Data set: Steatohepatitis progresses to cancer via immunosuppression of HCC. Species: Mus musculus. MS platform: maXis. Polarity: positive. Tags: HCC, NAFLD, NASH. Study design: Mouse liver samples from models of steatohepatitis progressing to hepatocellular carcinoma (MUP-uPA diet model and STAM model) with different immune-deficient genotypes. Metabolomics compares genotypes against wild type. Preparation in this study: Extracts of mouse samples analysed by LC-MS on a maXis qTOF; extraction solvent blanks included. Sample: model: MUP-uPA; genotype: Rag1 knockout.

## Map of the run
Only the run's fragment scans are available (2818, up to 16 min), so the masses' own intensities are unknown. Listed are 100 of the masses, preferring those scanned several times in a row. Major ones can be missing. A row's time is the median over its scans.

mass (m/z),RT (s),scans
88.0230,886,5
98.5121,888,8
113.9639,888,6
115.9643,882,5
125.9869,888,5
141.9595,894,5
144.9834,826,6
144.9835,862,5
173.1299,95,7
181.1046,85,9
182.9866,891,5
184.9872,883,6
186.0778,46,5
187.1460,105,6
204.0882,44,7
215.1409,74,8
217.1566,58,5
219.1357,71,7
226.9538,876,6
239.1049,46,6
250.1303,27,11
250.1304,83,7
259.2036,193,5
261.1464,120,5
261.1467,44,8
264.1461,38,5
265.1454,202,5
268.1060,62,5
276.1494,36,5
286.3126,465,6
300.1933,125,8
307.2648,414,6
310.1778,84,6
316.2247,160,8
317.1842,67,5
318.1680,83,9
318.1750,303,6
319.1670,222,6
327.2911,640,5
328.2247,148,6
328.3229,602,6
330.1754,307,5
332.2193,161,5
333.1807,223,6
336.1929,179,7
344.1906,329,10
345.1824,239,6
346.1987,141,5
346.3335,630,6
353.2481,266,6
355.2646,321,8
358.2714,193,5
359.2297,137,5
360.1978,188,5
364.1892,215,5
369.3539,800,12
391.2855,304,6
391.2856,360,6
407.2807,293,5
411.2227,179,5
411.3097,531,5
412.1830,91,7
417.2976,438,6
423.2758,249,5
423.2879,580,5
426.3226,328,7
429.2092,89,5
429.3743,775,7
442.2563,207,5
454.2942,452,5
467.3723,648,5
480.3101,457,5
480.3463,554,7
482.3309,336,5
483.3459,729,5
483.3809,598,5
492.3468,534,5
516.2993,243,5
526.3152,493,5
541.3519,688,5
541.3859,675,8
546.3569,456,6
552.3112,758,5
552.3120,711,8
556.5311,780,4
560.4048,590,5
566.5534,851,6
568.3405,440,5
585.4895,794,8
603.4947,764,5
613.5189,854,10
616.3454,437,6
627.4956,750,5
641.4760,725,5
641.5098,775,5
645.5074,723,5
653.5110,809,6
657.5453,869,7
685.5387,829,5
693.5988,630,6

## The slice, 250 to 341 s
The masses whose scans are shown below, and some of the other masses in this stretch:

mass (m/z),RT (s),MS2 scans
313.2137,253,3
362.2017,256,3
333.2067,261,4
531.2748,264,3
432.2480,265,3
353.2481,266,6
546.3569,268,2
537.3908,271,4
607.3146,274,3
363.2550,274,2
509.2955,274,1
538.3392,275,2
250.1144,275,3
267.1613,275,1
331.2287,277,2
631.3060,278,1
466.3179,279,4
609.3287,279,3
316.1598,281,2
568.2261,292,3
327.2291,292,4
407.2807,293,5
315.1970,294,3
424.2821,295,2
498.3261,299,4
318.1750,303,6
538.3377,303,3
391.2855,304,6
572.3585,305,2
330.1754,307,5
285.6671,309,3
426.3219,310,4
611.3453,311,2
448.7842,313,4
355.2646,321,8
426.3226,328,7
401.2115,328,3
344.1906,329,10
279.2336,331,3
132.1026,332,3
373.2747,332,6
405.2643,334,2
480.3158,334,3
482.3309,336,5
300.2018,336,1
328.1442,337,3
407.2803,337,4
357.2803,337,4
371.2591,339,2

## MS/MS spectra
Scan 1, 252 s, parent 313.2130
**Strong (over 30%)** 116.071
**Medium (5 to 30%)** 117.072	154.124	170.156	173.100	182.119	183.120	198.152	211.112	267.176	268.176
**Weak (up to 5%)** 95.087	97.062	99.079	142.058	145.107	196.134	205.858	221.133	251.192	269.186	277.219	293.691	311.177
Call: Ion C16H29N2O4+, likely [M+H]+ of C16H28N2O4; structure open. Likely class: Carboxylic acids and derivatives.
Peaks: 269.186: C14H25N2O3+ loss of C2H4O; 198.152: C11H20NO2+; 182.119: C10H16NO2+; 170.156: C10H20NO+; 154.124: C9H16NO+; 116.071: C5H10NO2+; 99.079: C6H11O+

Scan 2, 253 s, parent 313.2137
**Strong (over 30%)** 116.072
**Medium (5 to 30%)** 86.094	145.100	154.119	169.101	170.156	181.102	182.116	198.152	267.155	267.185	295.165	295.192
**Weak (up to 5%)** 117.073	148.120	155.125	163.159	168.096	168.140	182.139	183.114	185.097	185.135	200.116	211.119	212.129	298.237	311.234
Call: Ion formula probably C16H29N2O4+.
Peaks: 198.152: C11H20NO2+; 181.102: C14H13+; 170.156: C10H20NO+; 169.101: C13H13+; 145.100: C11H13+; 116.072: C5H10NO2+

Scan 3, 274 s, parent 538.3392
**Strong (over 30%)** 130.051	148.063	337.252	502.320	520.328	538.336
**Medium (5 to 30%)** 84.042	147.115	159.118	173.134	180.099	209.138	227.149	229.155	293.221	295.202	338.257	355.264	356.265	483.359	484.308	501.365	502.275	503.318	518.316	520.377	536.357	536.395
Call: Composition C29H48NO8+; not identified further. Likely class: Steroids and steroid derivatives.
Peaks: 538.336: C29H48NO8+ (precursor); 520.328: C29H46NO7+ loss of H2O; 502.320: C29H44NO6+ loss of 2 H2O; 484.308: C29H42NO5+ loss of 3 H2O; 355.264: C24H35O2+; 209.138: C9H21O5+; 173.134: C13H17+; 159.118: C12H15+; 148.063: C5H10NO4+; 130.051: C5H8NO3+

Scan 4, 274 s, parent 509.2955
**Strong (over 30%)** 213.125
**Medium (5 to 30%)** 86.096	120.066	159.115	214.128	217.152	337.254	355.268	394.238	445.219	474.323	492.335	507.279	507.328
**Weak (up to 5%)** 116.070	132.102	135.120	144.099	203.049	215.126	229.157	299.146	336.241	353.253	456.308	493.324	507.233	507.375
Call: Small ions: 120.066 C4H10NO3+, 86.096 C5H12N+.

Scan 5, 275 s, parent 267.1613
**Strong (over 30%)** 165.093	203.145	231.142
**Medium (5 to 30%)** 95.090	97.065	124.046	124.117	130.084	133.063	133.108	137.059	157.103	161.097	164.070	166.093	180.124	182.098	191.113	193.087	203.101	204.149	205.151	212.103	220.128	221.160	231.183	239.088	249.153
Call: Composition C15H23O4+; not identified further.
Peaks: 203.145: C14H19O+ loss of CH2O2 + H2O; 193.087: C11H13O3+ loss of C4H10O; 165.093: C10H13O2+; 161.097: C11H13O+; 157.103: C12H13+; 137.059: C8H9O2+; 97.065: C6H9O+

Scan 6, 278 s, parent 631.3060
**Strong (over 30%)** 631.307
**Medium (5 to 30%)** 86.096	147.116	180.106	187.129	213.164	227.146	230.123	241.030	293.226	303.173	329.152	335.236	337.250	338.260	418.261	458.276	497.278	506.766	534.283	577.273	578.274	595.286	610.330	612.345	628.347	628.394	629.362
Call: Ion C33H44N4NaO7+, likely [M+Na]+ of C33H44N4O7; structure open. Likely class: Tetrapyrroles and derivatives. Another ion of the same compound would help confirm this.
Peaks: 631.307: C33H44N4NaO7+ (precursor); 86.096: C5H12N+

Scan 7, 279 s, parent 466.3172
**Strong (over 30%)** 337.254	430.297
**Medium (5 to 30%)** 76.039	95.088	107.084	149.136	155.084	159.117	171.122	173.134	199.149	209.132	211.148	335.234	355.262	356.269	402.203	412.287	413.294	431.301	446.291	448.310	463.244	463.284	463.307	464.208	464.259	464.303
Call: Composition C26H44NO6+; not identified further.
Peaks: 448.310: C26H42NO5+ loss of H2O; 430.297: C26H40NO4+ loss of 2 H2O; 413.294: C23H41O6+ loss of C3H3N; 412.287: C26H38NO3+ loss of 3 H2O; 355.262: C24H35O2+; 337.254: C24H33O+; 211.148: C16H19+; 209.132: C16H17+; 199.149: C15H19+; 173.134: C13H17+; 159.117: C12H15+; 95.088: C7H11+; 76.039: C2H6NO2+

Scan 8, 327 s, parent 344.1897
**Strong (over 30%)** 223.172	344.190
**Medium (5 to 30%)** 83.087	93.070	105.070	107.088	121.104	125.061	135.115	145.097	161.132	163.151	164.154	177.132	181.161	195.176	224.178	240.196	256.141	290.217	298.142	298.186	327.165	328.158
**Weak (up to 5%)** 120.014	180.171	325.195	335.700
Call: Ion C17H30NO4S+, likely [M+H]+ of C17H29NO4S; structure open. This scan alone may not settle the call.
Peaks: 344.190: C17H30NO4S+ (precursor); 328.158: C16H26NO4S+ loss of CH4; 327.165: C17H27O4S+ loss of NH3; 298.186: C16H28NO2S+ loss of CH2O2; 240.196: C14H26NO2+; 223.172: C14H23O2+; 195.176: C13H23O+; 181.161: C12H21O+; 177.132: C9H21OS+; 161.132: C12H17+; 125.061: C7H9O2+; 121.104: C9H13+; 105.070: C8H9+; 93.070: C7H9+; 83.087: C6H11+

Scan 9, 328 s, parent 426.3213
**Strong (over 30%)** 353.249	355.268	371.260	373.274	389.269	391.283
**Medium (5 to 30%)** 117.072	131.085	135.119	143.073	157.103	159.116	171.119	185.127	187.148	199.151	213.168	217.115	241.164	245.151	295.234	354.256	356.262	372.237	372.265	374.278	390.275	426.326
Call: Likely cholic acid, CC(CCC(=O)O)C1CCC2C3C(O)CC4CC(O)CCC4(C)C3CC(O)C12C or a close isomer (C24H40O5, [M+NH4]+). Likely class: Steroids and steroid derivatives.
Candidates for C24H40O5 [M+NH4]+, with the chance of each: cholic acid, CC(CCC(=O)O)C1CCC2C3C(O)CC4CC(O)CCC4(C)C3CC(O)C12C: 0.14; Muricholic acid, CC(CCC(=O)O)C1CCC2C3C(O)C(O)C4CC(O)CCC4(C)C3CCC12C: 0.06; 1,3,12-Trihydroxycholan-24-oic acid, CC(CCC(=O)O)C1CCC2C3CCC4CC(O)CC(O)C4(C)C3CC(O)C12C: 0.04; not listed: 0.76
Peaks: 426.326: C24H44NO5+ (precursor); 391.283: C24H39O4+ loss of H2O + NH3; 373.274: C24H37O3+ loss of 2 H2O + NH3; 356.262: C23H34NO2+; 355.268: C24H35O2+; 199.151: C15H19+; 187.148: C14H19+; 171.119: C13H15+; 159.116: C12H15+; 157.103: C12H13+; 135.119: C10H15+; 131.085: C10H11+; 117.072: C9H9+

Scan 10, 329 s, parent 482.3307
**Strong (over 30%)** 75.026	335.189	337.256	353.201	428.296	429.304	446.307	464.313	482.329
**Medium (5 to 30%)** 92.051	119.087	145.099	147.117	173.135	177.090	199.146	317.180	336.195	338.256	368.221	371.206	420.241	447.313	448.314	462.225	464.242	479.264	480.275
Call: Tentatively CSCCNC(=O)CCC(C)C1CCC2C3C(O)CC4CC(O)CCC4(C)C3CC(O)C12C or a related isomer (C27H47NO4S, [M+H]+). Likely class: Steroids and steroid derivatives. This scan alone may not settle the call.
Candidates for C27H47NO4S [M+H]+, with the chance of each: CSCCNC(=O)CCC(C)C1CCC2C3C(O)CC4CC(O)CCC4(C)C3CC(O)C12C: 0.37; CSCCNC(=O)CCC(C)C1CCC2C3C(O)C(O)C4CC(O)CCC4(C)C3CCC12C: 0.11; not listed: 0.52
Peaks: 482.329: C27H48NO4S+ (precursor); 446.307: C27H44NO2S+ loss of 2 H2O; 429.304: C24H45O4S+ loss of C3H3N; 317.180: C16H29O4S+; 177.090: C11H13O2+; 173.135: C13H17+; 147.117: C11H15+; 119.087: C9H11+; 92.051: C6H6N+; 75.026: C3H7S+

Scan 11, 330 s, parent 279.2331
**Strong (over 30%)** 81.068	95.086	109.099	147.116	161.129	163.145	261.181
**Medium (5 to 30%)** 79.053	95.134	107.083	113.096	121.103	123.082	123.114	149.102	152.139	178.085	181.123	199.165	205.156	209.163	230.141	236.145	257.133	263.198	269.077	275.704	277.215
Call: Small ions: 121.103 C9H13+.

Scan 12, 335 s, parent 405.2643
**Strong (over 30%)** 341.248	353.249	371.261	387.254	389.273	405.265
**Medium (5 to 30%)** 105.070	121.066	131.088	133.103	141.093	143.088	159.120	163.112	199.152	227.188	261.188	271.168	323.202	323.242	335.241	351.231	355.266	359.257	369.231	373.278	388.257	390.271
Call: Ion formula probably C24H37O5+.

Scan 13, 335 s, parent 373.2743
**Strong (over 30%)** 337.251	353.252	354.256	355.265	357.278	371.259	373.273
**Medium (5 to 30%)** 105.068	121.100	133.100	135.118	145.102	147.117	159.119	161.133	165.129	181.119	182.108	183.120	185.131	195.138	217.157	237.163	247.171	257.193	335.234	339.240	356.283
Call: Appears at about the same time as scan 9, and together they fit one molecule, C24H40O5, as [M+NH4]+ there and [M+H-2H2O]+ here. The ion is then C24H37O3+.

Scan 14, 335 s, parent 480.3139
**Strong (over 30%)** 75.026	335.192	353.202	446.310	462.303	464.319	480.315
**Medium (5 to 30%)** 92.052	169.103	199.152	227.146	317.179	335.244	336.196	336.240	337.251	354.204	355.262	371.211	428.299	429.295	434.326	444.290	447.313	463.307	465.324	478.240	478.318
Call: Ion formula probably C27H46NO4S+. This scan alone may not settle the call.
Peaks: 480.315: C27H46NO4S+ (precursor); 462.303: C27H44NO3S+ loss of H2O; 434.326: C26H44NO4+ loss of CH2S; 355.262: C24H35O2+; 337.251: C24H33O+; 336.240: C20H34NOS+; 335.244: C21H35OS+; 199.152: C12H23S+; 169.103: C13H13+; 92.052: C3H10NS+; 75.026: C3H7S+

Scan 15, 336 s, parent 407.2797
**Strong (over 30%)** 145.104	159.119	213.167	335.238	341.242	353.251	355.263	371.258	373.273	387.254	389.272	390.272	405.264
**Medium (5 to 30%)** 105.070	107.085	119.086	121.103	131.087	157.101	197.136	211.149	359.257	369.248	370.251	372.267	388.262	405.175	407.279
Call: Ion C24H39O5+, likely [M+H]+ of C24H38O5; structure open. Likely class: Steroids and steroid derivatives.
Peaks: 407.279: C24H39O5+ (precursor); 389.272: C24H37O4+ loss of H2O; 371.258: C24H35O3+ loss of 2 H2O; 359.257: C23H35O3+ loss of CH4O2; 353.251: C24H33O2+ loss of 3 H2O; 335.238: C24H31O+; 211.149: C16H19+; 159.119: C12H15+; 157.101: C12H13+; 145.104: C11H13+; 131.087: C10H11+; 121.103: C9H13+; 119.086: C9H11+; 107.085: C8H11+; 105.070: C8H9+

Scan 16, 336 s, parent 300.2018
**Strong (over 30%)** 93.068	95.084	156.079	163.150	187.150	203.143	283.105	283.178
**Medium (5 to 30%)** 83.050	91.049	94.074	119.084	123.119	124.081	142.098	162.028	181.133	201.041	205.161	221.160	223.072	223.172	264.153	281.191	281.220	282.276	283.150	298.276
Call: Ion formula probably C16H30NO2S+. This scan alone may not settle the call.

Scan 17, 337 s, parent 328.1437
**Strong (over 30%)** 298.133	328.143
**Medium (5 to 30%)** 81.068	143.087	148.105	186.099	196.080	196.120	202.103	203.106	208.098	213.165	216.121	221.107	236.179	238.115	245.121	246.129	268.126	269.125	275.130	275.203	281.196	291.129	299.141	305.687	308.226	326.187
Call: Losses from the precursor: CH2O to 298.133. Small ions: 143.087 C11H11+.

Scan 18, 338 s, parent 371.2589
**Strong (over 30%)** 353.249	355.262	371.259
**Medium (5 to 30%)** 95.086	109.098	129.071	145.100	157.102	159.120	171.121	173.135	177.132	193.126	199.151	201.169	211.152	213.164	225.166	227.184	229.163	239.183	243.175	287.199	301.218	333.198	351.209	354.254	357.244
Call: Composition C24H35O3+; not identified further.

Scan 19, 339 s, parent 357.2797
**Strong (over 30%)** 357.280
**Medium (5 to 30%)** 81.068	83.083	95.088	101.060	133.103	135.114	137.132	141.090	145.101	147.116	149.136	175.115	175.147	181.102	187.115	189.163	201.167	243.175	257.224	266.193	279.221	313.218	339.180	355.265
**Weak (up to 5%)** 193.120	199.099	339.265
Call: Ion formula probably C24H37O2+.

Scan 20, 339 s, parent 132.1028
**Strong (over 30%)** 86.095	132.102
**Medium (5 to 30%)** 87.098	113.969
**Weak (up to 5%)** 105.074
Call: Tentatively Leucine, CC(C)CC(N)C(=O)O or a related isomer (C6H13NO2, [M+H]+). Likely class: Carboxylic acids and derivatives.
Peaks: 132.102: C6H14NO2+ (precursor); 86.095: C5H12N+ loss of CH2O2

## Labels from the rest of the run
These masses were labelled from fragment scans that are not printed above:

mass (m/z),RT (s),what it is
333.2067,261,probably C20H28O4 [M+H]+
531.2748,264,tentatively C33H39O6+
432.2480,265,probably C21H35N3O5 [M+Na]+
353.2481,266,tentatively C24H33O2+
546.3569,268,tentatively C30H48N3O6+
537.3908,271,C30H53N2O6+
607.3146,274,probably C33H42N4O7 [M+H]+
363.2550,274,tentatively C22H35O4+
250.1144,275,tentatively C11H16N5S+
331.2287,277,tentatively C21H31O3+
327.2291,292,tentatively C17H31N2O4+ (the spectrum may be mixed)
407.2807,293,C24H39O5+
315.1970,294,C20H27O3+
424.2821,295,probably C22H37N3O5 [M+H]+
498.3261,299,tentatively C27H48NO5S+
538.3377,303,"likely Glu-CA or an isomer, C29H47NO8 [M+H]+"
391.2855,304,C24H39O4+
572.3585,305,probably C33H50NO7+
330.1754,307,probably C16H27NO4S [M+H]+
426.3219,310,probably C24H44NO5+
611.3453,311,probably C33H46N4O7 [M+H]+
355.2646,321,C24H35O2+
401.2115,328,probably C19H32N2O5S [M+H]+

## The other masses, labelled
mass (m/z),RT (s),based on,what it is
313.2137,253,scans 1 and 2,probably C16H28N2O4 [M+H]+
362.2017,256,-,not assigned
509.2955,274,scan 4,not assigned
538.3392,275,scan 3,C29H48NO8+
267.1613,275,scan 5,C15H23O4+
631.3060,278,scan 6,probably C33H44N4O7 [M+Na]+
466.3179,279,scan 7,C26H44NO6+
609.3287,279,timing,probably [M+H]+ of the molecule that gives 631.3060 (C33H44N4O7)
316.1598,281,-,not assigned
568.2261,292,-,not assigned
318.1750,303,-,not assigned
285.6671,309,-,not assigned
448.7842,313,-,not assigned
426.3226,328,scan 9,"likely cholic acid or an isomer, C24H40O5 [M+NH4]+"
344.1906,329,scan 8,probably C17H29NO4S [M+H]+
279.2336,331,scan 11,not assigned
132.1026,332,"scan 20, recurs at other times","tentatively Leucine or an isomer, C6H13NO2 [M+H]+ (perhaps background, or a peak's tail)"
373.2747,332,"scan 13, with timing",probably [M+H-2H2O]+ of the molecule that gives 426.3226 (likely cholic acid or an isomer)
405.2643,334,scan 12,tentatively C24H37O5+
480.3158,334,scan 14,tentatively C27H46NO4S+
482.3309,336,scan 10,"tentatively CSCCNC(=O)CCC(C)C1CCC2C3C(O)CC4CC(O)CCC4(C)C3CC(O)C12C or an isomer, C27H47NO4S [M+H]+"
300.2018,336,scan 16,tentatively C16H30NO2S+
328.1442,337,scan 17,not assigned
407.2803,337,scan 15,probably C24H38O5 [M+H]+
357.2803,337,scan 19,tentatively C24H37O2+
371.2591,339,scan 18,probably C24H35O3+

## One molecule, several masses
- At 278 s, 2 masses probably come from one molecule, C33H44N4O7: 631.3060 [M+Na]+ and 609.3287 [M+H]+.
- At 328 s, 2 masses probably come from one molecule, likely cholic acid or an isomer (C24H40O5): 426.3226 [M+NH4]+ and 373.2747 [M+H-2H2O]+.